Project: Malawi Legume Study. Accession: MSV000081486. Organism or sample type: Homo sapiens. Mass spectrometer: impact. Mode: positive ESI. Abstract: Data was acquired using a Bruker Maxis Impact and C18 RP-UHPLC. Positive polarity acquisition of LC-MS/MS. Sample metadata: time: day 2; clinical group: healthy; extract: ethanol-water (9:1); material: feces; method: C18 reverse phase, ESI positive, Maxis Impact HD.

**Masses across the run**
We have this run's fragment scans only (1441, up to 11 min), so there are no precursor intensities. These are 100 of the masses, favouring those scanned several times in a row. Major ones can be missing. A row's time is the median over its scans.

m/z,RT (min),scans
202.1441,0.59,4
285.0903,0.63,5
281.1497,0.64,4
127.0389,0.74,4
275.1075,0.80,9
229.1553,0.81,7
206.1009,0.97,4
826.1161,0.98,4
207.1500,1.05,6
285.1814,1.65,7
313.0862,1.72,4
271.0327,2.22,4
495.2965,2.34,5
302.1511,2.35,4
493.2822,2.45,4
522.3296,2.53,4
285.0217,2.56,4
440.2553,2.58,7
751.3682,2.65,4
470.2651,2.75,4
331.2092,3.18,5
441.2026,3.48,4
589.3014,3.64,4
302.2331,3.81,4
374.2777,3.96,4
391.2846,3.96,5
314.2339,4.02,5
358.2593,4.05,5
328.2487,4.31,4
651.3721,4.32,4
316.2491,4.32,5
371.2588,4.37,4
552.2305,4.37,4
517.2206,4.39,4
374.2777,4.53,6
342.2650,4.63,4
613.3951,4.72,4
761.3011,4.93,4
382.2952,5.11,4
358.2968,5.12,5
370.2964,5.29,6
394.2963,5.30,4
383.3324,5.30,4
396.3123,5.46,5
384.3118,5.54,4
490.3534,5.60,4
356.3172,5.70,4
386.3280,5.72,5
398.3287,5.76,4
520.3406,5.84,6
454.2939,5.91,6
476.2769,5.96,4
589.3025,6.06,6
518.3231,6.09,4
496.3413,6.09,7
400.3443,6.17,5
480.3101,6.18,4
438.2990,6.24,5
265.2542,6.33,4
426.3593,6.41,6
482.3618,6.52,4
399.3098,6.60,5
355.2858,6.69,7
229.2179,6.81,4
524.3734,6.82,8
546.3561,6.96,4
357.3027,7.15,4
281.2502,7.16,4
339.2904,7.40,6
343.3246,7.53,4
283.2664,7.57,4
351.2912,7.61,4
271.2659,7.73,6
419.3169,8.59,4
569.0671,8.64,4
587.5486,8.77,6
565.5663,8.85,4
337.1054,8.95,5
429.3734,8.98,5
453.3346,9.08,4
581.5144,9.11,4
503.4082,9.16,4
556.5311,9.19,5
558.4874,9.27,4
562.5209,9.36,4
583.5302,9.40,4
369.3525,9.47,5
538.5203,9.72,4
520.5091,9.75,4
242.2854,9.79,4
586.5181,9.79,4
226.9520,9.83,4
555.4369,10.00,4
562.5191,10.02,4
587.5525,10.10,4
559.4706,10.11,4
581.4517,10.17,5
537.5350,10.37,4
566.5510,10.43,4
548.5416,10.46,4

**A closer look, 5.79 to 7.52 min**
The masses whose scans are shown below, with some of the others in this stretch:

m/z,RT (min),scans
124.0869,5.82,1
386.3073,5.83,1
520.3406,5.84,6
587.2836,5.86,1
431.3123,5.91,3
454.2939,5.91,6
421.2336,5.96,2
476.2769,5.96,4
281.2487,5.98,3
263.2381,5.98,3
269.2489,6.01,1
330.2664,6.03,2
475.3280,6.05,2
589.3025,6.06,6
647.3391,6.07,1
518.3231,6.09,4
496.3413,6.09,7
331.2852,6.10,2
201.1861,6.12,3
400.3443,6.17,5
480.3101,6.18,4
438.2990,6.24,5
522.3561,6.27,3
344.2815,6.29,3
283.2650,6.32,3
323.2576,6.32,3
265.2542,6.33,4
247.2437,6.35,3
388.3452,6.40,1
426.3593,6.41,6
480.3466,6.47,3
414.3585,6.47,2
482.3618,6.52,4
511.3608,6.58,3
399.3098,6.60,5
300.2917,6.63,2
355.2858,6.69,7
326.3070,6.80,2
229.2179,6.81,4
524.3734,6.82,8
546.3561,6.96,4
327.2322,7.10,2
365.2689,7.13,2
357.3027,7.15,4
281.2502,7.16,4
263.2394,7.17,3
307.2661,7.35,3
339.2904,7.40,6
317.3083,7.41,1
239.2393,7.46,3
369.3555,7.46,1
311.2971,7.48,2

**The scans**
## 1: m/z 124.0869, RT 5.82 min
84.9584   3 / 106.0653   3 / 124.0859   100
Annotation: Composition C6H10N3+; not identified further. This scan alone may not settle the call.

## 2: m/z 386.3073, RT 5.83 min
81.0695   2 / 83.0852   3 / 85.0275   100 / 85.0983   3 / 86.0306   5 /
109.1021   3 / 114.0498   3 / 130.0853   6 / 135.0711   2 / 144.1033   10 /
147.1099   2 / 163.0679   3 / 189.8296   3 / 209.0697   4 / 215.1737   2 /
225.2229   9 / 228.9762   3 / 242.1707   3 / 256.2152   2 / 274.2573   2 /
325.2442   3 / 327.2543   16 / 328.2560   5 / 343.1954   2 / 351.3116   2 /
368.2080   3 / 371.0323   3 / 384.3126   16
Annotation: Ranked ion formulas (unconfirmed): C25H40NO2+, score 0.71. The first would be C25H39NO2 as [M+H]+. Assuming C25H40NO2+: peaks explained: 225.2229 C15H29O+, 144.1033 C7H14NO2+, 130.0853 C6H12NO2+, 85.0275 C4H5O2+.

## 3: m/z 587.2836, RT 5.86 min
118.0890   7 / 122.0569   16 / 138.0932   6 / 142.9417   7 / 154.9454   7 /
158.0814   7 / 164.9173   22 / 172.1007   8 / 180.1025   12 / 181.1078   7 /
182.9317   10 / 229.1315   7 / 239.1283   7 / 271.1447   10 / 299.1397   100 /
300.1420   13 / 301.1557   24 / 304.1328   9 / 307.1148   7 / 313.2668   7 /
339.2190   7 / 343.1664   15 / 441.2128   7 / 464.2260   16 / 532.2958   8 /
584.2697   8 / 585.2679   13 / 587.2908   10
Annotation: Ion formula probably C33H39N4O6+. This scan alone may not settle the call.
Peak assignments: 587.2908: C33H39N4O6+ precursor; 464.2260: C31H30NO3+; 441.2128: C23H29N4O5+; 313.2668: C21H33N2+; 304.1328: C20H18NO2+; 301.1557: C17H21N2O3+; 299.1397: C17H19N2O3+; 271.1447: C16H19N2O2+; 180.1025: C10H14NO2+; 158.0814: C7H12NO3+; 138.0932: C8H12NO+

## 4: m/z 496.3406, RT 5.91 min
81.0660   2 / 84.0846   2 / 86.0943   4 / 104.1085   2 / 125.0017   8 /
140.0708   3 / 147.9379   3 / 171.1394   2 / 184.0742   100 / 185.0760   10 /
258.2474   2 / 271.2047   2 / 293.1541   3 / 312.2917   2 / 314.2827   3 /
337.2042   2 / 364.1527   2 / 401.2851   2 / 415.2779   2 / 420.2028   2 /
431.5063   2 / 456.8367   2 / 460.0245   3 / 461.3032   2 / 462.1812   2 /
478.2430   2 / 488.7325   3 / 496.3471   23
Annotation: Level 3: LPC 16:0 | C24H50NO7P | [M+H]+. The spectrum gives chain length, not branching or attachment site.

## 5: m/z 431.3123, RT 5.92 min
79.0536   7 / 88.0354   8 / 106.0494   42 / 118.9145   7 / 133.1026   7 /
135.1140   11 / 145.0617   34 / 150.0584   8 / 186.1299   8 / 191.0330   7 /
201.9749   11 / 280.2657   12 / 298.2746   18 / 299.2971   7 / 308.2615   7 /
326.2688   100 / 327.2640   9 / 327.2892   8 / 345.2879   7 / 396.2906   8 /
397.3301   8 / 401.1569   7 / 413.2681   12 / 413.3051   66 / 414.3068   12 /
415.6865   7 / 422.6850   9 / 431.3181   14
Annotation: Ion formula probably C22H43N2O6+.
Peak assignments: 413.3051: C22H41N2O5+ loss of H2O; 327.2892: C20H39O3+; 327.2640: C18H35N2O3+; 326.2688: C19H36NO3+; 308.2615: C19H34NO2+; 299.2971: C19H39O2+; 298.2746: C18H36NO2+; 280.2657: C18H34NO+; 191.0330: C10H7O4+; 186.1299: C13H16N+; 145.0617: C5H9N2O3+; 135.1140: C5H15N2O2+; 133.1026: C10H13+; 106.0494: C3H8NO3+; 79.0536: C6H7+

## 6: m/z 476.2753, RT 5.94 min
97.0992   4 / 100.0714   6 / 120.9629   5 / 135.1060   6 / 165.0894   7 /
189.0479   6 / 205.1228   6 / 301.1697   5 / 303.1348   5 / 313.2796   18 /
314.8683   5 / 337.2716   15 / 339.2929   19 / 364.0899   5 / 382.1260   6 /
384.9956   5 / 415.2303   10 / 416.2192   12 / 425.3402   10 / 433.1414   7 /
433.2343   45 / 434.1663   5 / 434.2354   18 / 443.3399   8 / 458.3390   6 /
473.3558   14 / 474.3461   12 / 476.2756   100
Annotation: Composition C21H44NNaO7P+; not identified further. This scan alone may not settle the call.

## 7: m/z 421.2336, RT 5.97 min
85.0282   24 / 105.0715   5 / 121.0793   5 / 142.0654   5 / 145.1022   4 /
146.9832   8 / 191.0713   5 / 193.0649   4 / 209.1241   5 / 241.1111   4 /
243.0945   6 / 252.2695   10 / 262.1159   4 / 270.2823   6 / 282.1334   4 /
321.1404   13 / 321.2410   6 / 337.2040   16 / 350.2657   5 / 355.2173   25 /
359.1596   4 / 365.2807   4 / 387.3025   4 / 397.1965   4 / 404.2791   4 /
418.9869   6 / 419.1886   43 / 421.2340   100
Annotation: Composition C18H39NaO7P+; not identified further. This scan alone may not settle the call.

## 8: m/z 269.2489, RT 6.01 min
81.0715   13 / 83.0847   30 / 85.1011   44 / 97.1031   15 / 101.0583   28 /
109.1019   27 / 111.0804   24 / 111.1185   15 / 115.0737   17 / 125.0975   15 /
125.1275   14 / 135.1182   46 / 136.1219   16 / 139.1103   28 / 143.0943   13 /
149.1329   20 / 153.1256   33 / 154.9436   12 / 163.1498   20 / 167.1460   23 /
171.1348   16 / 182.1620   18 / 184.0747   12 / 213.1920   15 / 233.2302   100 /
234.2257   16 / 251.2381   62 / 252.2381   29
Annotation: Ion formula probably C17H33O2+.

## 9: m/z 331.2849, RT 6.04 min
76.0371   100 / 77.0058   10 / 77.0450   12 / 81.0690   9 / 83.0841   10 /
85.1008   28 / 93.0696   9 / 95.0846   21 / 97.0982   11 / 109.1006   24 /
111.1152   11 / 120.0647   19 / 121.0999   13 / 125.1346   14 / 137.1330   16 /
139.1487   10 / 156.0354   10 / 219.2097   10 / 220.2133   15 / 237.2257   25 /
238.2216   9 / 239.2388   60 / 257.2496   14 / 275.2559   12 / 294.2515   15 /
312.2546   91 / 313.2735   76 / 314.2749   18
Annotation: Composition C19H39O4+; not identified further.

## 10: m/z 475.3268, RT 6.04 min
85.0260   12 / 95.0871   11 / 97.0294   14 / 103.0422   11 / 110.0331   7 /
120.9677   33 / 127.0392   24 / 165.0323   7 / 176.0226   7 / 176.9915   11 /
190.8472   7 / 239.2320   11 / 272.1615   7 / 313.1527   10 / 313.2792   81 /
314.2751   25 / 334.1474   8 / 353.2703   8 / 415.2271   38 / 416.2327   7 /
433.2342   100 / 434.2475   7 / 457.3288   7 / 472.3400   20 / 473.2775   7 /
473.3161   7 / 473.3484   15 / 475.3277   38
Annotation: Ion formula probably C25H47O8+. This scan alone may not settle the call. Much of the strong signal is not assigned to this ion.

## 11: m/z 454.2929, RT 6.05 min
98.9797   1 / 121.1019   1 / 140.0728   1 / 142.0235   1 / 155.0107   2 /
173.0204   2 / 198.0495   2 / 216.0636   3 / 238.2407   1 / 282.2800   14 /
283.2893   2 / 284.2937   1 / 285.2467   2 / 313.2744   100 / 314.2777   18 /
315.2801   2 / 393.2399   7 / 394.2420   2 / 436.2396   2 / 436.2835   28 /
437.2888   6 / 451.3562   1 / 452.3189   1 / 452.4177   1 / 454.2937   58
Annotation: Level 3: LPE 16:0 | C21H44NO7P | [M+H]+. The spectrum gives chain length, not branching or attachment site.
Peak assignments: 454.2937: C21H45NO7P+ precursor; 436.2835: C21H43NO6P+ loss of H2O; 393.2399: C19H38O6P+ loss of C2H7NO; 313.2744: C19H37O3+; 282.2800: C18H36NO+

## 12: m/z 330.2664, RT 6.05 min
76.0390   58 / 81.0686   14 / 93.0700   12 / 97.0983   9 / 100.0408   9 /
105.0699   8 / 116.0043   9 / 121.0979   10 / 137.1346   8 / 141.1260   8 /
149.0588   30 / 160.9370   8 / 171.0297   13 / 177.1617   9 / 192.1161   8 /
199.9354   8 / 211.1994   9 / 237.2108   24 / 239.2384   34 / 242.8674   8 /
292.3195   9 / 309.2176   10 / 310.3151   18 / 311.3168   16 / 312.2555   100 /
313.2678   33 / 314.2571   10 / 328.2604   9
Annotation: Ion formula probably C18H36NO4+.
Peak assignments: 312.2555: C18H34NO3+ loss of H2O; 239.2384: C16H31O+ loss of C2H5NO3; 149.0588: C9H9O2+; 141.1260: C9H17O+; 105.0699: C8H9+; 100.0408: C4H6NO2+; 93.0700: C7H9+; 81.0686: C6H9+; 76.0390: C2H6NO2+

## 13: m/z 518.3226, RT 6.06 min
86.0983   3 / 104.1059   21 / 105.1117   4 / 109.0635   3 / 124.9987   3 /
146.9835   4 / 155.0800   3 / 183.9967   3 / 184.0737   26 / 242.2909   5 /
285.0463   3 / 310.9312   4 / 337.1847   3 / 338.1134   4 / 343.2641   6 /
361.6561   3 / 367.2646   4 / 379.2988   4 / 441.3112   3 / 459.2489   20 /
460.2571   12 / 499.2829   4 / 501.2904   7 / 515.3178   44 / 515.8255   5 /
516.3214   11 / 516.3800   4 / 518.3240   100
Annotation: Elutes with scan 4, and the two masses fit one molecule, C24H50NO7P, as [M+H]+ there and [M+Na]+ here. The ion is then C24H50NNaO7P+.
Peak assignments: 518.3240: C24H50NNaO7P+ precursor; 459.2489: C21H41NaO7P+ loss of C3H9N; 441.3112: C23H47NaO4P+ loss of CH3NO3; 379.2988: C20H44O4P+; 104.1059: C5H14NO+

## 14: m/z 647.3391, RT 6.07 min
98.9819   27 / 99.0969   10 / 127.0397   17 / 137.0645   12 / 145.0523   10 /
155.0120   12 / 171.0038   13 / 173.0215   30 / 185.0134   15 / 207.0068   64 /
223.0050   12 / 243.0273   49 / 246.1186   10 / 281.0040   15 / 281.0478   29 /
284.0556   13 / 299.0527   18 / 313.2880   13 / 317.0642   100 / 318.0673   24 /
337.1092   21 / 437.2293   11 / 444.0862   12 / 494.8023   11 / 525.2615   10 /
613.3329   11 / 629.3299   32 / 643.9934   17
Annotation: Neutral losses: H2O to 629.3299.

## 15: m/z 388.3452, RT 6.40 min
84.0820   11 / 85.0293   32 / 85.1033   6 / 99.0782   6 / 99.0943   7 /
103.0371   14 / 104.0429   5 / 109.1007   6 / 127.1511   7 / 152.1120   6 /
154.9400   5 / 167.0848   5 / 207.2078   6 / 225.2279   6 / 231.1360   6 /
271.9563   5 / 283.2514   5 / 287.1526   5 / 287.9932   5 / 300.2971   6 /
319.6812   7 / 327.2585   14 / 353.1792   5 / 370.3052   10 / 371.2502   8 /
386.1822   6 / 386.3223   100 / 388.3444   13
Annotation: By mass alone: 85.0293 C4H5O2+, 84.0820 C5H10N+.

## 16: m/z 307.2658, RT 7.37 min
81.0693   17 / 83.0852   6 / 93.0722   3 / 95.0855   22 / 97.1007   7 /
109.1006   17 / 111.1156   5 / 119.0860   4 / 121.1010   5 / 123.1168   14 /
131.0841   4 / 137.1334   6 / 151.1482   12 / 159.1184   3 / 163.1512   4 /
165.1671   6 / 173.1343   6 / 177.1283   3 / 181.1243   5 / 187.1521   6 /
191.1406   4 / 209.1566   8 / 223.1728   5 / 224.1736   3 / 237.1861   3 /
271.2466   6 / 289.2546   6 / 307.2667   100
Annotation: Composition C20H35O2+; not identified further.
Peak assignments: 307.2667: C20H35O2+ precursor; 289.2546: C20H33O+ loss of H2O; 237.1861: C15H25O2+ loss of C5H10; 181.1243: C11H17O2+; 177.1283: C12H17O+; 159.1184: C12H15+; 151.1482: C11H19+; 137.1334: C10H17+; 131.0841: C10H11+; 123.1168: C9H15+; 121.1010: C9H13+; 119.0860: C9H11+; 111.1156: C8H15+; 109.1006: C8H13+; 97.1007: C7H13+; 95.0855: C7H11+; 83.0852: C6H11+; 81.0693: C6H9+

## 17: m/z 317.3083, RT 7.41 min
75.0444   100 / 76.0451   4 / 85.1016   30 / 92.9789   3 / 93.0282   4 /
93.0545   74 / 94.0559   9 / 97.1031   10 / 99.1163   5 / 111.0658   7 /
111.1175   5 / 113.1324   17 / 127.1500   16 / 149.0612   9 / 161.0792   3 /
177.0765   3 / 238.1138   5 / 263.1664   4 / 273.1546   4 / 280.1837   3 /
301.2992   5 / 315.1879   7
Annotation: [M+H]+ of MG O-16:0, C19H40O3.
Peak assignments: 127.1500: C9H19+; 113.1324: C8H17+; 111.1175: C8H15+; 99.1163: C7H15+; 93.0545: C3H9O3+; 85.1016: C6H13+; 75.0444: C3H7O2+

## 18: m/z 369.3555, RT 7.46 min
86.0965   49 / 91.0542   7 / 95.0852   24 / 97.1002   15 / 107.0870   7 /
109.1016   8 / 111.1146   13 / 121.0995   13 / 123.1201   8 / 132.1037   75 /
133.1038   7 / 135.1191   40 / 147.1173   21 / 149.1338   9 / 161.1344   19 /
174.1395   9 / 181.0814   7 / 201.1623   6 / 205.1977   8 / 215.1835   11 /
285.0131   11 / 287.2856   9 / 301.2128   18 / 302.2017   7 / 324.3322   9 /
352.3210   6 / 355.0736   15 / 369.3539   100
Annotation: Neutral losses: CH3NO to 324.3322. By mass alone: 149.1338 C11H17+, 147.1173 C11H15+, 132.1037 C6H14NO2+, 109.1016 C8H13+, 107.0870 C8H11+, 97.1002 C7H13+, 86.0965 C5H12N+.

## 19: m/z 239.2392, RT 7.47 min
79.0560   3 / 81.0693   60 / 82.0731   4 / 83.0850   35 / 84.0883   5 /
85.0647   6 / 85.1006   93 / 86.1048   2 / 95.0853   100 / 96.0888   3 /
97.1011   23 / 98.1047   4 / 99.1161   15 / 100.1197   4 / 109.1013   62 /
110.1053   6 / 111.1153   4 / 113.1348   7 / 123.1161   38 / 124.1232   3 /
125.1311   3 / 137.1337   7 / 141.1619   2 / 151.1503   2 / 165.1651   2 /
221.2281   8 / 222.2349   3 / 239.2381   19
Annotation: Composition C16H31O+; not identified further. Likely class: Fatty Acyls.
Peak assignments: 239.2381: C16H31O+ precursor; 221.2281: C16H29+ loss of H2O; 137.1337: C10H17+; 123.1161: C9H15+; 111.1153: C8H15+; 109.1013: C8H13+; 99.1161: C7H15+; 97.1011: C7H13+; 95.0853: C7H11+; 85.1006: C6H13+; 85.0647: C5H9O+; 83.0850: C6H11+; 81.0693: C6H9+

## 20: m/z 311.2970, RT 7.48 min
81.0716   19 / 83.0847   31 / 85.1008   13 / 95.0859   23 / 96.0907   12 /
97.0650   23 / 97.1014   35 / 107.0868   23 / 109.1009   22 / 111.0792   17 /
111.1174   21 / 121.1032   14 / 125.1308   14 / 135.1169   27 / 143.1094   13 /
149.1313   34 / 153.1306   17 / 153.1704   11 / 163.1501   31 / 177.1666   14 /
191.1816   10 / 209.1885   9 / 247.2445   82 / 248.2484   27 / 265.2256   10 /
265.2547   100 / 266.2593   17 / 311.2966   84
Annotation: [M+H]+ of FA 18:1 ethyl ester, C20H38O2.
Peak assignments: 311.2966: C20H39O2+ precursor; 265.2547: C18H33O+ loss of C2H6O; 247.2445: C18H31+; 209.1885: C14H25O+; 149.1313: C11H17+; 135.1169: C10H15+; 111.1174: C8H15+; 111.0792: C7H11O+; 109.1009: C8H13+; 107.0868: C8H11+; 97.1014: C7H13+; 97.0650: C6H9O+; 95.0859: C7H11+; 85.1008: C6H13+; 83.0847: C6H11+; 81.0716: C6H9+

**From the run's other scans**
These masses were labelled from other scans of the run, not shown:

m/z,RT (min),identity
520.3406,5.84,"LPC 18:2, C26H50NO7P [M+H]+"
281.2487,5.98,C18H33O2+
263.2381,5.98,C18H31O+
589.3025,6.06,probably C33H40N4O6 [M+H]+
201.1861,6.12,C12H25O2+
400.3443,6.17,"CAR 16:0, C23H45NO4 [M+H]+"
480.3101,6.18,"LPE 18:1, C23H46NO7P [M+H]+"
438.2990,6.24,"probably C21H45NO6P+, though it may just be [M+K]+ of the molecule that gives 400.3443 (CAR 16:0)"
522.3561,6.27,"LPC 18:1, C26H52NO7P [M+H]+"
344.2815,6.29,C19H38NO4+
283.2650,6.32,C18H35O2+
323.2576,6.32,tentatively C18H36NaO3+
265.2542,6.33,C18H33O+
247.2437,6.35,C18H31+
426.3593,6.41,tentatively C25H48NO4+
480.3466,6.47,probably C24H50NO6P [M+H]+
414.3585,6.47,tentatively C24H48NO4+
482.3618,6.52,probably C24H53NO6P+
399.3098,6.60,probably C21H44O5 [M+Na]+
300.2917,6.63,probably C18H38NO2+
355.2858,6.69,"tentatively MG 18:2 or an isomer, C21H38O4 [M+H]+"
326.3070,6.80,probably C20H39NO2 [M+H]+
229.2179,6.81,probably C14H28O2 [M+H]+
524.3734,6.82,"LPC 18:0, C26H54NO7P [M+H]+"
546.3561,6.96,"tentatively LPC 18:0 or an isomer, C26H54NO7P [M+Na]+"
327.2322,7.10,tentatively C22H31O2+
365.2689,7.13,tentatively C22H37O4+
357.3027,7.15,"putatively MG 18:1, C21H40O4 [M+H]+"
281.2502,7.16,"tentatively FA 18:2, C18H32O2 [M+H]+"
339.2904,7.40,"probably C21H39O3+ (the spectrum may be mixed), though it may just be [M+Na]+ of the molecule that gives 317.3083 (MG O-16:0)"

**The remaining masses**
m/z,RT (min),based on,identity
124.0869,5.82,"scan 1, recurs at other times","probably C6H10N3+ (perhaps background, or a peak's tail)"
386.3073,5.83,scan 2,not assigned
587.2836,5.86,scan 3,tentatively C33H39N4O6+
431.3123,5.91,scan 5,tentatively C22H43N2O6+
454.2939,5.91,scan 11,"LPE 16:0, C21H44NO7P [M+H]+"
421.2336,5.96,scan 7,probably C18H39NaO7P+
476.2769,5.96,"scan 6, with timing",probably [M+Na]+ of the molecule that gives 454.2939 (LPE 16:0)
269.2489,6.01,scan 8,tentatively C17H33O2+
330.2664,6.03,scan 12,tentatively C18H36NO4+
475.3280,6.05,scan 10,tentatively C25H47O8+ (the spectrum may be mixed)
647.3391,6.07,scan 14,not assigned
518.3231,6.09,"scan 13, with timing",probably [M+Na]+ of the molecule that gives 496.3413 (LPC 16:0)
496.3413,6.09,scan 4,"LPC 16:0, C24H50NO7P [M+H]+"
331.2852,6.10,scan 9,probably C19H39O4+
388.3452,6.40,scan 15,not assigned
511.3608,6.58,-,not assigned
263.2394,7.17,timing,probably [M+H-H2O]+ of the molecule that gives 281.2502 (tentatively FA 18:2)
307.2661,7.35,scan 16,C20H35O2+
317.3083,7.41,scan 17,"MG O-16:0, C19H40O3 [M+H]+"
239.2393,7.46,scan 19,C16H31O+
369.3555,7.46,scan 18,not assigned
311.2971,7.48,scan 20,"FA 18:1 ethyl ester, C20H38O2 [M+H]+"

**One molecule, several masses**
- At 5.91 min, 2 masses probably come from one molecule, LPE 16:0 (C21H44NO7P): 454.2939 [M+H]+ and 476.2769 [M+Na]+.
- At 6.09 min, 2 masses probably come from one molecule, LPC 16:0 (C24H50NO7P): 496.3413 [M+H]+ and 518.3231 [M+Na]+.
- At 7.16 min, 2 masses probably come from one molecule, tentatively FA 18:2 (C18H32O2): 281.2502 [M+H]+ and 263.2394 [M+H-H2O]+.